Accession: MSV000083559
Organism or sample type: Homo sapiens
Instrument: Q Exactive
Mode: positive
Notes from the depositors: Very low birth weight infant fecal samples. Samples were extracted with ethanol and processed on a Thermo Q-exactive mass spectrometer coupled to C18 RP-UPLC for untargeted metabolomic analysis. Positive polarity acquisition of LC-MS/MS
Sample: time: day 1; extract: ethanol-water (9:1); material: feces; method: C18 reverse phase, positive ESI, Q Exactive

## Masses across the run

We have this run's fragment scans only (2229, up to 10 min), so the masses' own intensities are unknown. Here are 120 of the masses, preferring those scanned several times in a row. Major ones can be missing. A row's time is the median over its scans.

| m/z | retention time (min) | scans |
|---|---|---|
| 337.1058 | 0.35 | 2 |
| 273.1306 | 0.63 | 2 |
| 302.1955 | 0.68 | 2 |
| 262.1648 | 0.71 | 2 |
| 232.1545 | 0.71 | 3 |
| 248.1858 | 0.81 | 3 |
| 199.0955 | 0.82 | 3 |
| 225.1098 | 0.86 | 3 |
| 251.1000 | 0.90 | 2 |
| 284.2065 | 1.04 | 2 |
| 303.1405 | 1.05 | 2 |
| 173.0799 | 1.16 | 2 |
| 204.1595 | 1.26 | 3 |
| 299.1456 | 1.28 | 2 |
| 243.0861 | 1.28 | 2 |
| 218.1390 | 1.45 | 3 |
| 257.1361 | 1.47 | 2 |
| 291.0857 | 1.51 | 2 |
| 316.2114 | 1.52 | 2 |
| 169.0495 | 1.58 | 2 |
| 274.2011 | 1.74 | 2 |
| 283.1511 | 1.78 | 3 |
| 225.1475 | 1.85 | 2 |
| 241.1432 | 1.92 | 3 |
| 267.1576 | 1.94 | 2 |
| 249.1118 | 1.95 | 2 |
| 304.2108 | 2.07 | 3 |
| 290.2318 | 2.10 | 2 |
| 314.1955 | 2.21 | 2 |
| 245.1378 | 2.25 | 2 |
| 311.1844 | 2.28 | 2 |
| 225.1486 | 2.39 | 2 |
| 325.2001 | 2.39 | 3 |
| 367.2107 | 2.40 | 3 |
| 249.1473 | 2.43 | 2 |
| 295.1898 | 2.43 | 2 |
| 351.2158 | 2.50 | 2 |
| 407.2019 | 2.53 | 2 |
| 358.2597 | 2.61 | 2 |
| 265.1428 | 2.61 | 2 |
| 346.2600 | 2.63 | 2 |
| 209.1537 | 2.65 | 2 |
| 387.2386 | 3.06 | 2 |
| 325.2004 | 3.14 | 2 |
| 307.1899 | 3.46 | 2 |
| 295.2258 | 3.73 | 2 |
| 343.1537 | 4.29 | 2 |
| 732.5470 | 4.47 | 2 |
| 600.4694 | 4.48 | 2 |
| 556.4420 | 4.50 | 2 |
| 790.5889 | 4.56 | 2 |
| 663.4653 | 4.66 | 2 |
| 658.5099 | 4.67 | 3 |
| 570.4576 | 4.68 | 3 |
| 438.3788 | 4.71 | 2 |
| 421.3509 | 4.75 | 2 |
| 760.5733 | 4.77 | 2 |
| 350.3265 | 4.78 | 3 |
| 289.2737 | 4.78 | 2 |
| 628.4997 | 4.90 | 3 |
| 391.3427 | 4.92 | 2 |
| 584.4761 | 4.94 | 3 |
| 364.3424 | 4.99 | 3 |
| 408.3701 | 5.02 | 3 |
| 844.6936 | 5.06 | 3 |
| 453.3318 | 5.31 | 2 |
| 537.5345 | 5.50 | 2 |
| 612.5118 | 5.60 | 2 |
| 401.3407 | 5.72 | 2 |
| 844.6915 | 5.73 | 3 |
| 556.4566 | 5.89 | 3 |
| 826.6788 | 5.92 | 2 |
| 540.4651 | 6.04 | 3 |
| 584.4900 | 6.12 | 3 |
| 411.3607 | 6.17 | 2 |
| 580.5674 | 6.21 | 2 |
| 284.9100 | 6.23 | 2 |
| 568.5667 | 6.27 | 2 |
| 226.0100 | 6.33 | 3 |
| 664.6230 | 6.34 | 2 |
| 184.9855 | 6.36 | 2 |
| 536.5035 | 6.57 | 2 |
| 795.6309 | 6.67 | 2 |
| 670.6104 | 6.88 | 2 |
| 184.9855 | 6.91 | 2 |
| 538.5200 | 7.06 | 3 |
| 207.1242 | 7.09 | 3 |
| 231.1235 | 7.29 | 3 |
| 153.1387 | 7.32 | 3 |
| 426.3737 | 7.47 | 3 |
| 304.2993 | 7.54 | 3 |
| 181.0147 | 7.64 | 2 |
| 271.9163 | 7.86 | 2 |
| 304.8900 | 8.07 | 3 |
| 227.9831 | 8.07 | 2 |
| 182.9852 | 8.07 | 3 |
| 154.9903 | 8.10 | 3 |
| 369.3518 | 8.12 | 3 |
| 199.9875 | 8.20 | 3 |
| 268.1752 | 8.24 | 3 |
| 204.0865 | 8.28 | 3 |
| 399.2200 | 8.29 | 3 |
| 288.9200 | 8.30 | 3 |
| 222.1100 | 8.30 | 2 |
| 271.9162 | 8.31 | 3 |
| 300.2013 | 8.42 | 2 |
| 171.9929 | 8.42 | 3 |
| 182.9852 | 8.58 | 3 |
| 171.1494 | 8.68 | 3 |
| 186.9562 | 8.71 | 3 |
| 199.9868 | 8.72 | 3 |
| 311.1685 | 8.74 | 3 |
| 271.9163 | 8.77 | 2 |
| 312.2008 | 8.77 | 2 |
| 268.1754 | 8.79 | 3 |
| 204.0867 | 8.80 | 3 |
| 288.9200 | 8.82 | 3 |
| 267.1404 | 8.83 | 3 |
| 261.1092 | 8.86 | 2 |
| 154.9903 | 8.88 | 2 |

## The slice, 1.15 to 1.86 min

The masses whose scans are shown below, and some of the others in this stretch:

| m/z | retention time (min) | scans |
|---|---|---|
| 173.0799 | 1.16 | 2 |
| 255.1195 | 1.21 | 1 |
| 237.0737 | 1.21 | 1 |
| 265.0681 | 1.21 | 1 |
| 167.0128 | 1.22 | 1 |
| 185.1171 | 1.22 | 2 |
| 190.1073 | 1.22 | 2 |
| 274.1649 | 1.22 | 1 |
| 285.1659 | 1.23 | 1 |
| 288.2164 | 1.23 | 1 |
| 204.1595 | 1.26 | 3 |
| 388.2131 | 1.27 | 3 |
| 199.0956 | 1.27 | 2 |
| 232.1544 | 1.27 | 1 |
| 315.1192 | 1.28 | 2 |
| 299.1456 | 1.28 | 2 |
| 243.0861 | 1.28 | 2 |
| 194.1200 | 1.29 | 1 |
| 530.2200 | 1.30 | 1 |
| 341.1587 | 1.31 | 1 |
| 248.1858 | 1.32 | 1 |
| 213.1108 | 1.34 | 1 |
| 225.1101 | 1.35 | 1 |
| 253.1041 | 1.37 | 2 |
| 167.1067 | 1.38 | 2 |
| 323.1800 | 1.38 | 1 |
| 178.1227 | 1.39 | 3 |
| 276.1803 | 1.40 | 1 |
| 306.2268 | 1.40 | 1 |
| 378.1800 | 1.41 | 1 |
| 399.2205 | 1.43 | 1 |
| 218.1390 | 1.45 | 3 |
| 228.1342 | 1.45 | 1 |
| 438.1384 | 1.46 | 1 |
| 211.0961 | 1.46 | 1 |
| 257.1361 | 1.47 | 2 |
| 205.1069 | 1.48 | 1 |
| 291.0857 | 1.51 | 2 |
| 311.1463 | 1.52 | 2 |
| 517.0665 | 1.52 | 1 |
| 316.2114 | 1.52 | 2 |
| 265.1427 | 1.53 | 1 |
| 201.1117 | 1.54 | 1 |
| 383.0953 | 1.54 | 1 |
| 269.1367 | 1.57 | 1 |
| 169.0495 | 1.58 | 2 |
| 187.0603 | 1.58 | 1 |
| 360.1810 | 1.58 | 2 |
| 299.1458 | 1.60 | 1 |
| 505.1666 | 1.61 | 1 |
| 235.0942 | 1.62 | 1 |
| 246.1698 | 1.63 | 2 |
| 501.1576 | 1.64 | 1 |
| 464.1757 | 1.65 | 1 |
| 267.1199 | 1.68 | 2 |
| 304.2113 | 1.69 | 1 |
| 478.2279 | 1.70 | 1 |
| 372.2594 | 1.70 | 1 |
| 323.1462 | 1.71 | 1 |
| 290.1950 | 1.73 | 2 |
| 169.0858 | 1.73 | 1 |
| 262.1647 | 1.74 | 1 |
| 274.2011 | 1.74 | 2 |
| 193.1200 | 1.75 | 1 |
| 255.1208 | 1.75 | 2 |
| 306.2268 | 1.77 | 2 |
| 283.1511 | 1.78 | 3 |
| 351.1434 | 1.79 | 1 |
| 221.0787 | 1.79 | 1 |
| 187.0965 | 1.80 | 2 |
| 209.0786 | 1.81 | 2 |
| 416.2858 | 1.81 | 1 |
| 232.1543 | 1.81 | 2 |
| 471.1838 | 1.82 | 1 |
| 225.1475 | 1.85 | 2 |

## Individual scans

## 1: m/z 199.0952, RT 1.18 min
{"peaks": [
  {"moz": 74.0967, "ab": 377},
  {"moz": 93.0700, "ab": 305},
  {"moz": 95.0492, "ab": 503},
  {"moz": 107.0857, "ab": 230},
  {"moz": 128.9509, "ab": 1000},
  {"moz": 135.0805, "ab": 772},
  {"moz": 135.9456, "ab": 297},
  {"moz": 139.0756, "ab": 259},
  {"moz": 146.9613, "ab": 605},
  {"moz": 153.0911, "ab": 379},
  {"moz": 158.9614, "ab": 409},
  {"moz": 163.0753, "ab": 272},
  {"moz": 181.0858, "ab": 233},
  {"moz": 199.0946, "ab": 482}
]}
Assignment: Ion C10H15O4+, likely [M+H]+ of C10H14O4; structure open. A better scan would help confirm this.
Chance of each structure for C10H14O4 [M+H]+:
1-(2-methyl-5-oxooxolan-2-yl)pentane-1,4-dione, CC(=O)CCC(=O)C1(C)CCC(=O)O1: 28%
2-(3-carboxy-2-hydroxypropyl)-3-methyl-2-cyclopentenone, CC1=C(CC(O)CC(=O)O)C(=O)CC1: 5%
Stagonolide d, CC1OC(=O)CCC(O)C=CC2OC12: 3%
not listed: 64%
Peak formulas, by exact mass:
199.0946: precursor
181.0858: C10H13O3+
163.0753: C10H11O2+
153.0911: C9H13O2+
139.0756: C8H11O2+
135.0805: C9H11O+
107.0857: C8H11+
95.0492: C6H7O+
93.0700: C7H9+

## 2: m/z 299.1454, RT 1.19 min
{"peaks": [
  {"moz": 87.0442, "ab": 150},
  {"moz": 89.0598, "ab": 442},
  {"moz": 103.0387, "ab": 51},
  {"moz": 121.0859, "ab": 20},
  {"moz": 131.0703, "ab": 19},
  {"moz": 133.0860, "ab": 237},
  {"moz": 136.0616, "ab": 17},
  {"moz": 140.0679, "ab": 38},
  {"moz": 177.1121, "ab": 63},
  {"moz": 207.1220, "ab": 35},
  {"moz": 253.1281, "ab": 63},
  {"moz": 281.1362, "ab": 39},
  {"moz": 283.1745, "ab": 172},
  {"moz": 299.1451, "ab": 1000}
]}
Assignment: Fragments with one fitting formula: 103.0387 C4H7O3+, 89.0598 C4H9O2+, 87.0442 C4H7O2+. Commonly read as 89.0598 (polyethylene glycol unit), though other structures fit.

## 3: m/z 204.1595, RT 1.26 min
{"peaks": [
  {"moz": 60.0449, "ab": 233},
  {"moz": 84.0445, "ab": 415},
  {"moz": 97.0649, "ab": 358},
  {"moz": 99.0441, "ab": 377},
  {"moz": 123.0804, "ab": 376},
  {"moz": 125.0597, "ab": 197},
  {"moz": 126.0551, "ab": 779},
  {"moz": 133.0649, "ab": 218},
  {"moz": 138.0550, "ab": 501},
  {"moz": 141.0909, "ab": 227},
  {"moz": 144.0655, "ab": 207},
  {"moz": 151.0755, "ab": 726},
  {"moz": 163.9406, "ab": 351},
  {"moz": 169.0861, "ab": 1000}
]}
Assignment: Composition C10H22NO3+; not identified further. A better scan would help confirm this. Much of the strong signal is not assigned to this ion.

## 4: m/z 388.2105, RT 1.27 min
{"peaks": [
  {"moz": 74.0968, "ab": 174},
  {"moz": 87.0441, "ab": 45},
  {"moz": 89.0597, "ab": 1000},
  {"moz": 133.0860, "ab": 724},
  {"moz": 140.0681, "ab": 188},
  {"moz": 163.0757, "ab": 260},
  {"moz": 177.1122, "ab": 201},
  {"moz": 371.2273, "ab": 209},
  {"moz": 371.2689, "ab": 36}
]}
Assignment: Tentative composition C22H30NO5+.
Peak formulas, by exact mass:
163.0757: C10H11O2+
87.0441: C4H7O2+
74.0968: C4H12N+

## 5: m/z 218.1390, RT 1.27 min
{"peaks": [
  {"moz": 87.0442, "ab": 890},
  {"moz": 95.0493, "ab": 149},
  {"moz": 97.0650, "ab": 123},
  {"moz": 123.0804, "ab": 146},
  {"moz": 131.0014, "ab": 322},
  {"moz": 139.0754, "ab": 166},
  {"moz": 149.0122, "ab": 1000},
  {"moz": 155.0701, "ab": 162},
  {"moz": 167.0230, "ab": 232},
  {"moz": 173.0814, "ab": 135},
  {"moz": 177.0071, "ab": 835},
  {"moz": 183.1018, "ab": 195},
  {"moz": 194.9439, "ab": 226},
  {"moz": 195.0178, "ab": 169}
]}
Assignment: Ion C10H20NO4+, likely [M+NH4]+ of C10H16O4; structure open.

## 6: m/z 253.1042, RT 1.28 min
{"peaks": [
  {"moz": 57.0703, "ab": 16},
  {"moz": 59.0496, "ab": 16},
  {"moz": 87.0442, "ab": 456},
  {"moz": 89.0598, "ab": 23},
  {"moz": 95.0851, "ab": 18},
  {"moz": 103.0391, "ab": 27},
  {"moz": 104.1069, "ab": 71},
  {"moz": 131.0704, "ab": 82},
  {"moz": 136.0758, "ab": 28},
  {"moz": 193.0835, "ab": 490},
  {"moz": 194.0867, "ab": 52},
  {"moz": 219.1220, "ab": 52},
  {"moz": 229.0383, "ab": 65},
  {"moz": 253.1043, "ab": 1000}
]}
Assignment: Tentative composition C11H18NaO5+.
Peak formulas, by exact mass:
253.1043: precursor
193.0835: C9H14NaO3+
131.0704: C6H11O3+
103.0391: C4H7O3+
89.0598: C4H9O2+
87.0442: C4H7O2+

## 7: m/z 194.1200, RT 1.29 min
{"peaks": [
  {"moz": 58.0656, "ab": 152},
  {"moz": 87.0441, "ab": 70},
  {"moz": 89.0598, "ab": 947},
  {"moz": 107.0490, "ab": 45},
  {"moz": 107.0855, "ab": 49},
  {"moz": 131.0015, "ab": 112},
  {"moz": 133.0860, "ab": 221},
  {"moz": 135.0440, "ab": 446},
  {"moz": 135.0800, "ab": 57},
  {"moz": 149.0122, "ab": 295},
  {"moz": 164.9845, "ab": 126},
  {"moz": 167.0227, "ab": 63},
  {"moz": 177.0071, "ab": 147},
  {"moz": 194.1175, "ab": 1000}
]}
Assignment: Ion C11H16NO2+, likely [M+H]+ of C11H15NO2; structure open.
Peak formulas, by exact mass:
194.1175: precursor
135.0800: C9H11O+
135.0440: C8H7O2+
107.0855: C8H11+
107.0490: C7H7O+
87.0441: C4H7O2+
58.0656: C3H8N+

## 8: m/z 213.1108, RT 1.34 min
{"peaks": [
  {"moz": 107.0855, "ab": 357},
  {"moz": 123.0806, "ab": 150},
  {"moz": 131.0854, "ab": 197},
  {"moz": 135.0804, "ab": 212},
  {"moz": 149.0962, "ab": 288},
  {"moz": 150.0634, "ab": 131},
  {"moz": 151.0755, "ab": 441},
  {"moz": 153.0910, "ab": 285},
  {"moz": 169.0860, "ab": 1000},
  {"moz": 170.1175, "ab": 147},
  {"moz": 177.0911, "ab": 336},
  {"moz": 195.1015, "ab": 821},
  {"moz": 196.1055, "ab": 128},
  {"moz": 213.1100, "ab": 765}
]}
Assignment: Precursor loses H2O to 195.1015, 2 H2O to 177.0911, C2H4O2 to 153.0910. Fragments with one fitting formula: 107.0855 C8H11+.

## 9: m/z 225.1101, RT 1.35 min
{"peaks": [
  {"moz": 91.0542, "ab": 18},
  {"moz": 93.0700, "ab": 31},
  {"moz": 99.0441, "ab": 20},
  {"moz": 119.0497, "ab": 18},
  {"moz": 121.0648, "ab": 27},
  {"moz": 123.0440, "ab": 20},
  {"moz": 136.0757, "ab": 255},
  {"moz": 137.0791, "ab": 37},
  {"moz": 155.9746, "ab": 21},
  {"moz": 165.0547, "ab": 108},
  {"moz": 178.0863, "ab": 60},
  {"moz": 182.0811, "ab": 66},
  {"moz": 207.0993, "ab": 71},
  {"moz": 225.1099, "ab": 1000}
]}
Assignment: Composition C10H18NaO4+; not identified further. A better scan would help confirm this.

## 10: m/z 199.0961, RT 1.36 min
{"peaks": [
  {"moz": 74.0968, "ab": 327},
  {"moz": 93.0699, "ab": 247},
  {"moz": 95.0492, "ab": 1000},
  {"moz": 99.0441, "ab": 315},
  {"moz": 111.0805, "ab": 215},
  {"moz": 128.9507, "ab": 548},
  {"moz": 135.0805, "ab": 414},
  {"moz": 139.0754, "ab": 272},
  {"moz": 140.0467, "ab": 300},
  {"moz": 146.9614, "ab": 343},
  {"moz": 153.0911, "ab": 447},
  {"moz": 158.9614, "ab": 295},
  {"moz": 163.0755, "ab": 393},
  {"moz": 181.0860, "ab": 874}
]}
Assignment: Tentative composition C10H15O4+.
Peak formulas, by exact mass:
181.0860: C10H13O3+
163.0755: C10H11O2+
153.0911: C9H13O2+
140.0467: C7H8O3+•
139.0754: C8H11O2+
135.0805: C9H11O+
111.0805: C7H11O+
99.0441: C5H7O2+
95.0492: C6H7O+
93.0699: C7H9+

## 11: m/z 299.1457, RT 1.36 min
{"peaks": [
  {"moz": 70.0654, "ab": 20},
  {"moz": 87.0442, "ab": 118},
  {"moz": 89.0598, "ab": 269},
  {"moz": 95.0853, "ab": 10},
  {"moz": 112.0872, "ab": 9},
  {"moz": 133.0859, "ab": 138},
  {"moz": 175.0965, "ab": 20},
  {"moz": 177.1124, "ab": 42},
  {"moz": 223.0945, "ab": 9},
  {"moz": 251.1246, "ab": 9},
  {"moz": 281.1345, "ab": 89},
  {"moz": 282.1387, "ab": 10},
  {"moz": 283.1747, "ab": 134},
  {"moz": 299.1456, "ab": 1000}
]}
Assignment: Ion C13H24NaO6+, likely [M+Na]+ of C13H24O6; structure open. A better scan would help confirm this.
Peak formulas, by exact mass:
299.1456: precursor
281.1345: C13H22NaO5+
177.1124: C8H17O4+
175.0965: C8H15O4+
133.0859: C6H13O3+
89.0598: C4H9O2+
87.0442: C4H7O2+

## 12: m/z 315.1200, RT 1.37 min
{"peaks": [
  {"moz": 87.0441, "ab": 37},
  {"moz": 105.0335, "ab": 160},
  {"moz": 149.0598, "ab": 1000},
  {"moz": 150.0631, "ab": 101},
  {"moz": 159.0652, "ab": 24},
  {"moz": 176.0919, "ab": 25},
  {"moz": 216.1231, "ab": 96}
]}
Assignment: Ranked ion formulas (unconfirmed): C13H19N2O7+, score 0.10.

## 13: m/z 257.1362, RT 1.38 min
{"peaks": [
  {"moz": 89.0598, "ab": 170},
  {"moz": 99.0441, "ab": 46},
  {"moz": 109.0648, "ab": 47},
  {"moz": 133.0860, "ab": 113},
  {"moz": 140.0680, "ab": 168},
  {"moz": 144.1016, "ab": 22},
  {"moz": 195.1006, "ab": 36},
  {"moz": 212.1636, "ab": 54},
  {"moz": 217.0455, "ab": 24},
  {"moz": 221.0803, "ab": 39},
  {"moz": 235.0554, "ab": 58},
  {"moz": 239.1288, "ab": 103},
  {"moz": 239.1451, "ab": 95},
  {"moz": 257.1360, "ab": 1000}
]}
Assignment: Fragments with one fitting formula: 89.0598 C4H9O2+. Commonly read as 89.0598 (polyethylene glycol unit), though other structures fit.

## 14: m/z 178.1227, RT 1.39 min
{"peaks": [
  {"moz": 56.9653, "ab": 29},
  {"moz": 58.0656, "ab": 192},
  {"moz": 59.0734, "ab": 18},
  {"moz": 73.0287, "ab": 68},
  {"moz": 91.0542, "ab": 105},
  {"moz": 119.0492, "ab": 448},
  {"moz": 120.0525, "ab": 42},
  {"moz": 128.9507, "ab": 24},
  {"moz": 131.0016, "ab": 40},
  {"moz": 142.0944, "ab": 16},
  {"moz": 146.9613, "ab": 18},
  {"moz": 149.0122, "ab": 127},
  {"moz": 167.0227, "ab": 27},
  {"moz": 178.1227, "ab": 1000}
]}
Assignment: Ion C11H16NO+, likely [M]+ of C11H16NO; structure open.
Chance of each structure for C11H16NO [M]+:
trimethyl(phenacyl)azanium, C[N+](C)(C)CC(=O)c1ccccc1: 51%
not listed: 49%
Peak formulas, by exact mass:
178.1227: precursor
119.0492: C8H7O+
91.0542: C7H7+
58.0656: C3H8N+

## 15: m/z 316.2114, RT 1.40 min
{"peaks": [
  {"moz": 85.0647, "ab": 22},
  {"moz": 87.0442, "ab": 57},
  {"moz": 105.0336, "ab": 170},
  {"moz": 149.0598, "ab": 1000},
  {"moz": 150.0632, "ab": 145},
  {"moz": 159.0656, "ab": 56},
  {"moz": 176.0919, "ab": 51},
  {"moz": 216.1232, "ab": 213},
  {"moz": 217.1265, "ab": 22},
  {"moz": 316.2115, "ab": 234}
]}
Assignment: Ion C16H30NO5+, likely [M+H]+ of C16H29NO5; structure open. A better scan would help confirm this.
Chance of each structure for C16H29NO5 [M+H]+:
COC(=O)CCC(=O)OCCN1C(C)(C)CC(O)CC1(C)C: 44%
C=C(CC(=O)OC)OOCCN1C(C)(C)CC(O)CC1(C)C: 5%
COC(=O)CCC(=O)OCCN1C(C)(C)CCC(O)C1(C)C: 3%
not listed: 48%
Peak formulas, by exact mass:
316.2115: precursor
216.1232: C10H18NO4+
176.0919: C7H14NO4+
159.0656: C7H11O4+
149.0598: C9H9O2+
105.0336: C7H5O+
87.0442: C4H7O2+

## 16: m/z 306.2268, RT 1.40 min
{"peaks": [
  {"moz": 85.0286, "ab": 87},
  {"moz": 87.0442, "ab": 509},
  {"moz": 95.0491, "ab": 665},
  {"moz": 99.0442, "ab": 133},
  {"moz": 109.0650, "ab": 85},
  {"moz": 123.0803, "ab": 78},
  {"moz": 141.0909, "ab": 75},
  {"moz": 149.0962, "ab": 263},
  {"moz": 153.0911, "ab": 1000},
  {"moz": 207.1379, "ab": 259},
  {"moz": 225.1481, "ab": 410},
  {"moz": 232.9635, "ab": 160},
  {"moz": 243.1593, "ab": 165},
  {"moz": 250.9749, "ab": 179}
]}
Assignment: Tentative composition C15H32NO5+.
Peak formulas, by exact mass:
243.1593: C13H23O4+
225.1481: C13H21O3+
207.1379: C13H19O2+
153.0911: C9H13O2+
149.0962: C10H13O+
141.0909: C8H13O2+
123.0803: C8H11O+
109.0650: C7H9O+
99.0442: C5H7O2+
95.0491: C6H7O+
87.0442: C4H7O2+
85.0286: C4H5O2+

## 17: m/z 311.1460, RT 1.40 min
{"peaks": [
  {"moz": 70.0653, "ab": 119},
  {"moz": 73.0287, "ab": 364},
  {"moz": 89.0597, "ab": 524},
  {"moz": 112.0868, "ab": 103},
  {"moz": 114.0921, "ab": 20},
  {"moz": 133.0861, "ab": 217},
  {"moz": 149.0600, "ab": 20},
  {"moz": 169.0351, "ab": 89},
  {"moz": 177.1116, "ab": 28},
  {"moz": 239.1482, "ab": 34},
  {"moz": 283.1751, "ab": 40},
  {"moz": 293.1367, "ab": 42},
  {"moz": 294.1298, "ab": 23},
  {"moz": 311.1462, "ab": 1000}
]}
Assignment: Fragments with one fitting formula: 89.0597 C4H9O2+, 73.0287 C3H5O2+, 70.0653 C4H8N+. Commonly read as 89.0597 (polyethylene glycol unit), 70.0653 (proline immonium), though other structures fit. Ranked ion formulas (unconfirmed): C11H23N2O8+, score 0.14.

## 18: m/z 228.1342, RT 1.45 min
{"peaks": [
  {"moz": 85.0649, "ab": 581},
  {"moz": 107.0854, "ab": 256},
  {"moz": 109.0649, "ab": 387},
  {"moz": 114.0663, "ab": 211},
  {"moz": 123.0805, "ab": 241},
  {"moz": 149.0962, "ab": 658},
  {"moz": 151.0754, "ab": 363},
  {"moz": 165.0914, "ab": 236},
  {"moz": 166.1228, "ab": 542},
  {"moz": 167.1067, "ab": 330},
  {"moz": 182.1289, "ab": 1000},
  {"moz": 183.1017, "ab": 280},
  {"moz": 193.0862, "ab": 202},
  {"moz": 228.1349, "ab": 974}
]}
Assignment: Tentative composition C10H18N3O3+.
Peak formulas, by exact mass:
228.1349: precursor
182.1289: C9H16N3O+
151.0754: C9H11O2+
123.0805: C8H11O+
114.0663: C4H8N3O+
109.0649: C7H9O+
107.0854: C8H11+
85.0649: C5H9O+

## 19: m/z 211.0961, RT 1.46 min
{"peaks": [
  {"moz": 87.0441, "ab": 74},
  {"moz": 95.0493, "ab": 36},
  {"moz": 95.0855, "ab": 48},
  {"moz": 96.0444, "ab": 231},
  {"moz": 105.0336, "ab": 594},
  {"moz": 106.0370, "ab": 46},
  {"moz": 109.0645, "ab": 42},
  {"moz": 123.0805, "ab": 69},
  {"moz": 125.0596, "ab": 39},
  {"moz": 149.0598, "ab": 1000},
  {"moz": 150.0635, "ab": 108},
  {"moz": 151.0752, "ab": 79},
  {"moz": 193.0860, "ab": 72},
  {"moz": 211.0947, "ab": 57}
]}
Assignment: [M+H]+ of C11H14O4; a weak lead is 2-(2-Hydroxyethoxy)ethyl benzoate, O=C(OCCOCCO)c1ccccc1 or something close to it. Class: Benzene and substituted derivatives.
Chance of each structure for C11H14O4 [M+H]+:
2-(2-Hydroxyethoxy)ethyl benzoate, O=C(OCCOCCO)c1ccccc1: 42%
not listed: 58%
Peak formulas, by exact mass:
211.0947: precursor
193.0860: C11H13O3+
151.0752: C9H11O2+
149.0598: C9H9O2+
123.0805: C8H11O+
109.0645: C7H9O+
105.0336: C7H5O+
95.0855: C7H11+
87.0441: C4H7O2+

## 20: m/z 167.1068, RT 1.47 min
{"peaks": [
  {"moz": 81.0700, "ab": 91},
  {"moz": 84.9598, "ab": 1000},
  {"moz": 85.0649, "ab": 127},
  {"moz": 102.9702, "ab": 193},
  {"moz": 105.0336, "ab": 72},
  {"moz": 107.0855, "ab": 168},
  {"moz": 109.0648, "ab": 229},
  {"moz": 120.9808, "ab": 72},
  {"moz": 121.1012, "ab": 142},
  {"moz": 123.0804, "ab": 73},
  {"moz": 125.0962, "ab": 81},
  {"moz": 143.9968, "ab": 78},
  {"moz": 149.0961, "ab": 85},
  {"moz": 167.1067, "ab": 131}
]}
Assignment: Ion C10H15O2+, likely [M+H]+ of C10H14O2; structure open. Much of the strong signal is not assigned to this ion.

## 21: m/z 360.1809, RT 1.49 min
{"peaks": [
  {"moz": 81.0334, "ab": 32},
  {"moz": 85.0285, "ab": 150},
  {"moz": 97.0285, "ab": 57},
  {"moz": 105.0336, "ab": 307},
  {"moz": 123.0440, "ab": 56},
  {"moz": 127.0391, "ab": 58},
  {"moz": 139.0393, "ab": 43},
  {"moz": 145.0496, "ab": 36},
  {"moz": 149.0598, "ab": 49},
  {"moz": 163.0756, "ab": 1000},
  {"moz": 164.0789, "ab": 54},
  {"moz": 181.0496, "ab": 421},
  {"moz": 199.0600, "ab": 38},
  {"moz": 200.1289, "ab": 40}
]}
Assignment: Ion C20H26NO5+, likely [M+NH4]+ of C20H22O5; structure open.
Chance of each structure for C20H22O5 [M+NH4]+:
Di(propylene glycol) dibenzoate, CC(COCC(C)OC(=O)c1ccccc1)OC(=O)c1ccccc1: 9%
2-(2-benzoyloxypropoxy)propyl benzoate, CC(COC(=O)c1ccccc1)OCC(C)OC(=O)c1ccccc1: 4%
3-(3-benzoyloxypropoxy)propyl benzoate, O=C(OCCCOCCCOC(=O)c1ccccc1)c1ccccc1: 4%
not listed: 83%
Peak formulas, by exact mass:
181.0496: C9H9O4+
163.0756: C10H11O2+
149.0598: C9H9O2+
139.0393: C7H7O3+
127.0391: C6H7O3+
123.0440: C7H7O2+
105.0336: C7H5O+
97.0285: C5H5O2+
85.0285: C4H5O2+

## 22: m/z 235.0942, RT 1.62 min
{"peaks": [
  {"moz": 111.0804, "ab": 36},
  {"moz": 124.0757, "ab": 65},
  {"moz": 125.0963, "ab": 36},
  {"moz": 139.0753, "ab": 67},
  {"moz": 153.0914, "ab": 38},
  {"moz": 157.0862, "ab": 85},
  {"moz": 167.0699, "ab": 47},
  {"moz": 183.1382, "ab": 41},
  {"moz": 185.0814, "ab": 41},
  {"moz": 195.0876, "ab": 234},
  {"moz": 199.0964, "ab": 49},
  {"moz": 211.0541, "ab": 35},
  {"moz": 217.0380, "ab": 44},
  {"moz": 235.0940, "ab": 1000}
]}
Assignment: Tentative composition C11H16NaO4+.
Peak formulas, by exact mass:
235.0940: precursor
199.0964: C10H15O4+
185.0814: C9H13O4+
167.0699: C9H11O3+
157.0862: C8H13O3+
153.0914: C9H13O2+
139.0753: C8H11O2+
125.0963: C8H13O+
111.0804: C7H11O+

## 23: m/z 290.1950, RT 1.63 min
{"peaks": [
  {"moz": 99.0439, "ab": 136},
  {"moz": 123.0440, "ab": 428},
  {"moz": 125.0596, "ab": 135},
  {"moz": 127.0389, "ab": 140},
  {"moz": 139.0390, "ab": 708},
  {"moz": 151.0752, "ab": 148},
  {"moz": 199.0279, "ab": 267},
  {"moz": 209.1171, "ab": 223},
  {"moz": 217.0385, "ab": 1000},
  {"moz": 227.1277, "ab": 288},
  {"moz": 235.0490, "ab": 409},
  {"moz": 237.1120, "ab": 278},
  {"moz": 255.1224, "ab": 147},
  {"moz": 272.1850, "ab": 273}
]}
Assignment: Tentative composition C14H28NO5+. A better scan would help confirm this.
Peak formulas, by exact mass:
272.1850: C14H26NO4+
227.1277: C12H19O4+
209.1171: C12H17O3+
151.0752: C9H11O2+
139.0390: C7H7O3+
127.0389: C6H7O3+
125.0596: C7H9O2+
123.0440: C7H7O2+
99.0439: C5H7O2+

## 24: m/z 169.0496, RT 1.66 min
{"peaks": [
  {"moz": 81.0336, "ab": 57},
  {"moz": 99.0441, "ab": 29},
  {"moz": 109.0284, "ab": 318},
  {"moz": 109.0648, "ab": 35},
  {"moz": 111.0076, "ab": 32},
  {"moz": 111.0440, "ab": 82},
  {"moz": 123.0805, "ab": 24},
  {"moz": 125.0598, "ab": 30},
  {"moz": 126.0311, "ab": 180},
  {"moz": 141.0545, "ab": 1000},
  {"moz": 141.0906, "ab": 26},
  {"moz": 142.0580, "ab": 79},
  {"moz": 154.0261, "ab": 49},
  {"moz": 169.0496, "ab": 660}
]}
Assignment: Composition C8H9O4+; not identified further.
Peak formulas, by exact mass:
169.0496: precursor
141.0545: C7H9O3+
126.0311: C6H6O3+•
111.0440: C6H7O2+
109.0284: C6H5O2+
81.0336: C5H5O+

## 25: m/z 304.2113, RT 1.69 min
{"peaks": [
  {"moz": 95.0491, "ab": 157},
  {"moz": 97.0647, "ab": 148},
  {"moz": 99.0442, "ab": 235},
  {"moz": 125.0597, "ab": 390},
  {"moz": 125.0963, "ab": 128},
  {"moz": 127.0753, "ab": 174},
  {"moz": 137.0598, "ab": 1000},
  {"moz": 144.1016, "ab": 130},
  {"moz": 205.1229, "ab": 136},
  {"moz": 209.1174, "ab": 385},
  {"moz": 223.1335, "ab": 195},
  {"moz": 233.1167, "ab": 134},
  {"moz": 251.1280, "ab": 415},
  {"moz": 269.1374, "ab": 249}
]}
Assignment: No annotation.

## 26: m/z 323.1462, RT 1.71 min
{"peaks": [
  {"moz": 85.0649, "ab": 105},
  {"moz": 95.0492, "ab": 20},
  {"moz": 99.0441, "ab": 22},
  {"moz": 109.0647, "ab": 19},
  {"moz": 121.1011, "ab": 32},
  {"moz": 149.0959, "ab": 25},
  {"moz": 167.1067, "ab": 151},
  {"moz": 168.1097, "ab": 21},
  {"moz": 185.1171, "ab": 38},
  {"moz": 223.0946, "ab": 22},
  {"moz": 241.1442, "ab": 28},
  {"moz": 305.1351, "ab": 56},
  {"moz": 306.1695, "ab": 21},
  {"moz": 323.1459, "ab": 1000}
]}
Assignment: Tentative composition C15H24NaO6+. A better scan would help confirm this.
Peak formulas, by exact mass:
323.1459: precursor
305.1351: C15H22NaO5+
241.1442: C13H21O4+
223.0946: C10H16NaO4+
185.1171: C10H17O3+
167.1067: C10H15O2+
149.0959: C10H13O+
121.1011: C9H13+
109.0647: C7H9O+
99.0441: C5H7O2+
95.0492: C6H7O+
85.0649: C5H9O+

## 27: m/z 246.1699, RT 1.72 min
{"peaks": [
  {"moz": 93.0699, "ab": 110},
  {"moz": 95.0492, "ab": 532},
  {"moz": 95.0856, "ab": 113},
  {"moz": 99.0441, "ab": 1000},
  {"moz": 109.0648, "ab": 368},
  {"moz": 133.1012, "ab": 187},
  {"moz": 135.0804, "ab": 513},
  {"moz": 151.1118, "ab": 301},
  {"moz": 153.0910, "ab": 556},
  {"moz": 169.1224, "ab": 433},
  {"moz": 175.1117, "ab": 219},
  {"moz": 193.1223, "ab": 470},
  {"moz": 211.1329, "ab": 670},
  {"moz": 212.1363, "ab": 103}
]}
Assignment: Ion C12H24NO4+, likely [M+NH4]+ of C12H20O4; structure open.
Peak formulas, by exact mass:
211.1329: C12H19O3+
193.1223: C12H17O2+
175.1117: C12H15O+
169.1224: C10H17O2+
153.0910: C9H13O2+
151.1118: C10H15O+
135.0804: C9H11O+
133.1012: C10H13+
109.0648: C7H9O+
99.0441: C5H7O2+
95.0856: C7H11+
95.0492: C6H7O+
93.0699: C7H9+

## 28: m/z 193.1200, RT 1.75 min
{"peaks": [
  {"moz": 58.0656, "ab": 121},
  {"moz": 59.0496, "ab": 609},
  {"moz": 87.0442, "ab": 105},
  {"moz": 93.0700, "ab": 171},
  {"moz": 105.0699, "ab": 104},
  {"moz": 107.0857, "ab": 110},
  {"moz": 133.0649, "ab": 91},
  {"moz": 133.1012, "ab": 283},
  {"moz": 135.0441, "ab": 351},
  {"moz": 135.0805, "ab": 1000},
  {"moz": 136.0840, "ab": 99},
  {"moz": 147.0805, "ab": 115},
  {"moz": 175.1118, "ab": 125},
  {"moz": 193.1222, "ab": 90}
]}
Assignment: Ion C12H17O2+, likely [M+H]+ of C12H16O2; structure open.
Peak formulas, by exact mass:
193.1222: precursor
175.1118: C12H15O+
147.0805: C10H11O+
135.0805: C9H11O+
135.0441: C8H7O2+
133.1012: C10H13+
133.0649: C9H9O+
107.0857: C8H11+
105.0699: C8H9+
93.0700: C7H9+
87.0442: C4H7O2+
59.0496: C3H7O+

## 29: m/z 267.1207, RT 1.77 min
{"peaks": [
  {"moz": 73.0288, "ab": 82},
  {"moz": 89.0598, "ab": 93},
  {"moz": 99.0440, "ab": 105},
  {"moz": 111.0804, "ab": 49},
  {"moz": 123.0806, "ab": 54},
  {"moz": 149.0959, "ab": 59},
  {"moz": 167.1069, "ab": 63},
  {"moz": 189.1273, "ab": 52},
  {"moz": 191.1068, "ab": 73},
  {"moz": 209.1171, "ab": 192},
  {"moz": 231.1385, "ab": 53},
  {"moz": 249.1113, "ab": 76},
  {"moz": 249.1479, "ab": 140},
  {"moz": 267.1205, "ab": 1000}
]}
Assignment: Ion C12H20NaO5+, likely [M+Na]+ of C12H20O5; structure open.
Peak formulas, by exact mass:
267.1205: precursor
249.1113: C12H18NaO4+
209.1171: C12H17O3+
191.1068: C12H15O2+
167.1069: C10H15O2+
149.0959: C10H13O+
123.0806: C8H11O+
111.0804: C7H11O+
99.0440: C5H7O2+
89.0598: C4H9O2+
73.0288: C3H5O2+

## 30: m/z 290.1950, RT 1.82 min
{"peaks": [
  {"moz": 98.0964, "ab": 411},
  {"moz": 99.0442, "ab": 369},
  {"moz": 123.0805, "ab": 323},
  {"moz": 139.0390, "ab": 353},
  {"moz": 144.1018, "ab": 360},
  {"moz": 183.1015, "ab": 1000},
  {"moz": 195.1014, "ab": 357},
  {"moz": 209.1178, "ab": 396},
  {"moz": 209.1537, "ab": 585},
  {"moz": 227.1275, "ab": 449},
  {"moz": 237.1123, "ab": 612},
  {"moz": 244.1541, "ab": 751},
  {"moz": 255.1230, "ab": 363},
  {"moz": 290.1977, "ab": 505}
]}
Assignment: Tentative composition C14H28NO5+. Another ion of the same compound would help confirm this.
Peak formulas, by exact mass:
290.1977: precursor
244.1541: C12H22NO4+
227.1275: C12H19O4+
209.1537: C13H21O2+
209.1178: C12H17O3+
195.1014: C11H15O3+
144.1018: C7H14NO2+
139.0390: C7H7O3+
123.0805: C8H11O+
99.0442: C5H7O2+
98.0964: C6H12N+

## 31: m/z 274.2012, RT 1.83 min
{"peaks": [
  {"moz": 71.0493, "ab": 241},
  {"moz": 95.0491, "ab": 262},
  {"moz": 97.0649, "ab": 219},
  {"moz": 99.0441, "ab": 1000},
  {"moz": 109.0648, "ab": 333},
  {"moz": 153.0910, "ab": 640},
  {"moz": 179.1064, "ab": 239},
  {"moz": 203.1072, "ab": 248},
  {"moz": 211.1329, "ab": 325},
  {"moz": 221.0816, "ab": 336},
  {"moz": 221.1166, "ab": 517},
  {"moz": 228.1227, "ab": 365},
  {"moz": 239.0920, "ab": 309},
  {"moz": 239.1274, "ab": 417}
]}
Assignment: Composition C14H28NO4+; not identified further.
Peak formulas, by exact mass:
211.1329: C12H19O3+
179.1064: C11H15O2+
109.0648: C7H9O+
99.0441: C5H7O2+
97.0649: C6H9O+
95.0491: C6H7O+
71.0493: C4H7O+

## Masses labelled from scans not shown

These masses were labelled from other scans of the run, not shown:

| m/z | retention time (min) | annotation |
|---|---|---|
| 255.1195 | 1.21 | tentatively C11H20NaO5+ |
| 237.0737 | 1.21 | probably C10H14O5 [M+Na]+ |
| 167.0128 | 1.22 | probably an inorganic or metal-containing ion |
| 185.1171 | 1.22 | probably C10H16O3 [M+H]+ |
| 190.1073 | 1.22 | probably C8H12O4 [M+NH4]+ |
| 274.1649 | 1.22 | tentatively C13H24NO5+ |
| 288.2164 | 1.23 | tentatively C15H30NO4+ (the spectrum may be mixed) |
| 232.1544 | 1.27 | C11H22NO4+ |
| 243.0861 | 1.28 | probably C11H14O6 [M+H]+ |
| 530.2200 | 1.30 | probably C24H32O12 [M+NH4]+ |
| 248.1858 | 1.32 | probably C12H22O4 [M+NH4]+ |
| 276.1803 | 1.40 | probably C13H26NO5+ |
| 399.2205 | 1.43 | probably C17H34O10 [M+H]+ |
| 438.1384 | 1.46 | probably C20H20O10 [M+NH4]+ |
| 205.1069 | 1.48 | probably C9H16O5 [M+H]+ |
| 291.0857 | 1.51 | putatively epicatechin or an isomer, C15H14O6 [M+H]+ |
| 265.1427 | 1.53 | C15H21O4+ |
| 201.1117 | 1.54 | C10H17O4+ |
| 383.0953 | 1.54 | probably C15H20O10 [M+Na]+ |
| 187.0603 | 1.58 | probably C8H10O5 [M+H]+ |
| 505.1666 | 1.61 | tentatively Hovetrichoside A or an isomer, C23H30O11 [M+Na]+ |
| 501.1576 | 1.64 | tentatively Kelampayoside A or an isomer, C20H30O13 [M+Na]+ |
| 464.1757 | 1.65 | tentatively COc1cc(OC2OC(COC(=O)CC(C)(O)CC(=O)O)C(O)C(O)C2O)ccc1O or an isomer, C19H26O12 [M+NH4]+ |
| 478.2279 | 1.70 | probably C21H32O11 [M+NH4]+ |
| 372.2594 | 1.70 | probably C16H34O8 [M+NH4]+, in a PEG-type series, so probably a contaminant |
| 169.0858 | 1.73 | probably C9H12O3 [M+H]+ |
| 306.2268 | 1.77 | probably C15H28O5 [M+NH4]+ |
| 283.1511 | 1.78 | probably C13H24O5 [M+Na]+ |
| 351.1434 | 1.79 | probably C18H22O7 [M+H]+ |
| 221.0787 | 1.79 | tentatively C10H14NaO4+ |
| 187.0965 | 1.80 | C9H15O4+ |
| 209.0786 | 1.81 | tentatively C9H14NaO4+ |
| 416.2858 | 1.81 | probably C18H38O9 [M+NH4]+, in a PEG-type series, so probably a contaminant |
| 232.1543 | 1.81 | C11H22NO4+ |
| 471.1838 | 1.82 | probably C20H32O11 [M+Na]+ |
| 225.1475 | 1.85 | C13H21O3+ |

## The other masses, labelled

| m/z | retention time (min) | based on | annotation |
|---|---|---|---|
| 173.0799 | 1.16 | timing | probably [M+H]+ of the molecule that gives 190.1073 (C8H12O4) |
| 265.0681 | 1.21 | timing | probably [M+Na]+ of the molecule that gives 243.0861 (C11H14O6) |
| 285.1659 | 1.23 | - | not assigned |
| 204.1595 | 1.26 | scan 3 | probably C10H22NO3+ (the spectrum may be mixed) |
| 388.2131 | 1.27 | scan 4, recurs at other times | tentatively C22H30NO5+ (perhaps background, or a peak's tail) |
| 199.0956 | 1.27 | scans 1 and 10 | probably C10H14O4 [M+H]+ |
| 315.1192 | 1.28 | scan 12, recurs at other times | not assigned (perhaps background, or a peak's tail) |
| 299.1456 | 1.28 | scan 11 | probably C13H24O6 [M+Na]+ |
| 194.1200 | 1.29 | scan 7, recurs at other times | probably C11H15NO2 [M+H]+ (perhaps background, or a peak's tail) |
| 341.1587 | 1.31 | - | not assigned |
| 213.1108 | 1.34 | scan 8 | not assigned |
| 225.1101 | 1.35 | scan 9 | probably C10H18NaO4+ |
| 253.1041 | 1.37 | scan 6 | tentatively C11H18NaO5+ |
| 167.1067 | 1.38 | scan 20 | probably C10H14O2 [M+H]+ (the spectrum may be mixed) |
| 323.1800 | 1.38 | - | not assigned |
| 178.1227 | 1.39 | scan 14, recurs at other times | probably C11H16NO [M]+ (perhaps background, or a peak's tail) |
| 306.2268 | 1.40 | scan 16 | tentatively C15H32NO5+ |
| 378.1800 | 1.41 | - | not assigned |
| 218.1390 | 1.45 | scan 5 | probably C10H16O4 [M+NH4]+ |
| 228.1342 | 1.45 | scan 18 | tentatively C10H18N3O3+ |
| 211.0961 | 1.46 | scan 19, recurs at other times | tentatively 2-(2-Hydroxyethoxy)ethyl benzoate or an isomer, C11H14O4 [M+H]+, usually a lab contaminant (perhaps background, or a peak's tail) |
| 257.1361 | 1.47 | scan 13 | not assigned |
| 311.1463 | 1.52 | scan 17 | not assigned |
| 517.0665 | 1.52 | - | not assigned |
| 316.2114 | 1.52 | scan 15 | probably C16H29NO5 [M+H]+ |
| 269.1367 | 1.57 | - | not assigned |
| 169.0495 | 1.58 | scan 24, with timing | probably [M+H-H2O]+ of the molecule that gives 187.0603 (C8H10O5) |
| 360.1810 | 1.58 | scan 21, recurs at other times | probably C20H22O5 [M+NH4]+ (perhaps background, or a peak's tail) |
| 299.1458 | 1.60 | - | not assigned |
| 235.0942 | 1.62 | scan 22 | tentatively C11H16NaO4+ |
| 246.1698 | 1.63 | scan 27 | probably C12H20O4 [M+NH4]+ |
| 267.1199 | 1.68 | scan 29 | probably C12H20O5 [M+Na]+ |
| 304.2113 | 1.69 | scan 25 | not assigned |
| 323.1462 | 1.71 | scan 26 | tentatively C15H24NaO6+ |
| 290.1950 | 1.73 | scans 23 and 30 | tentatively C14H28NO5+ |
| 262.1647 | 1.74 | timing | probably [M+NH4]+ of the molecule that gives 267.1199 (C12H20O5) |
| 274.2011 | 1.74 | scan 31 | C14H28NO4+ |
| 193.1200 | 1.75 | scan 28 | probably C12H16O2 [M+H]+ |
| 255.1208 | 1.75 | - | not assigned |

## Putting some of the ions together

- At 1.22 min, 2 masses probably come from one molecule, C8H12O4: 190.1073 [M+NH4]+ and 173.0799 [M+H]+.
- At 1.28 min, 2 masses probably come from one molecule, C11H14O6: 243.0861 [M+H]+ and 265.0681 [M+Na]+.
- At 1.58 min, 2 masses probably come from one molecule, C8H10O5: 187.0603 [M+H]+ and 169.0495 [M+H-H2O]+.
- At 1.68 min, 2 masses probably come from one molecule, C12H20O5: 267.1199 [M+Na]+ and 262.1647 [M+NH4]+.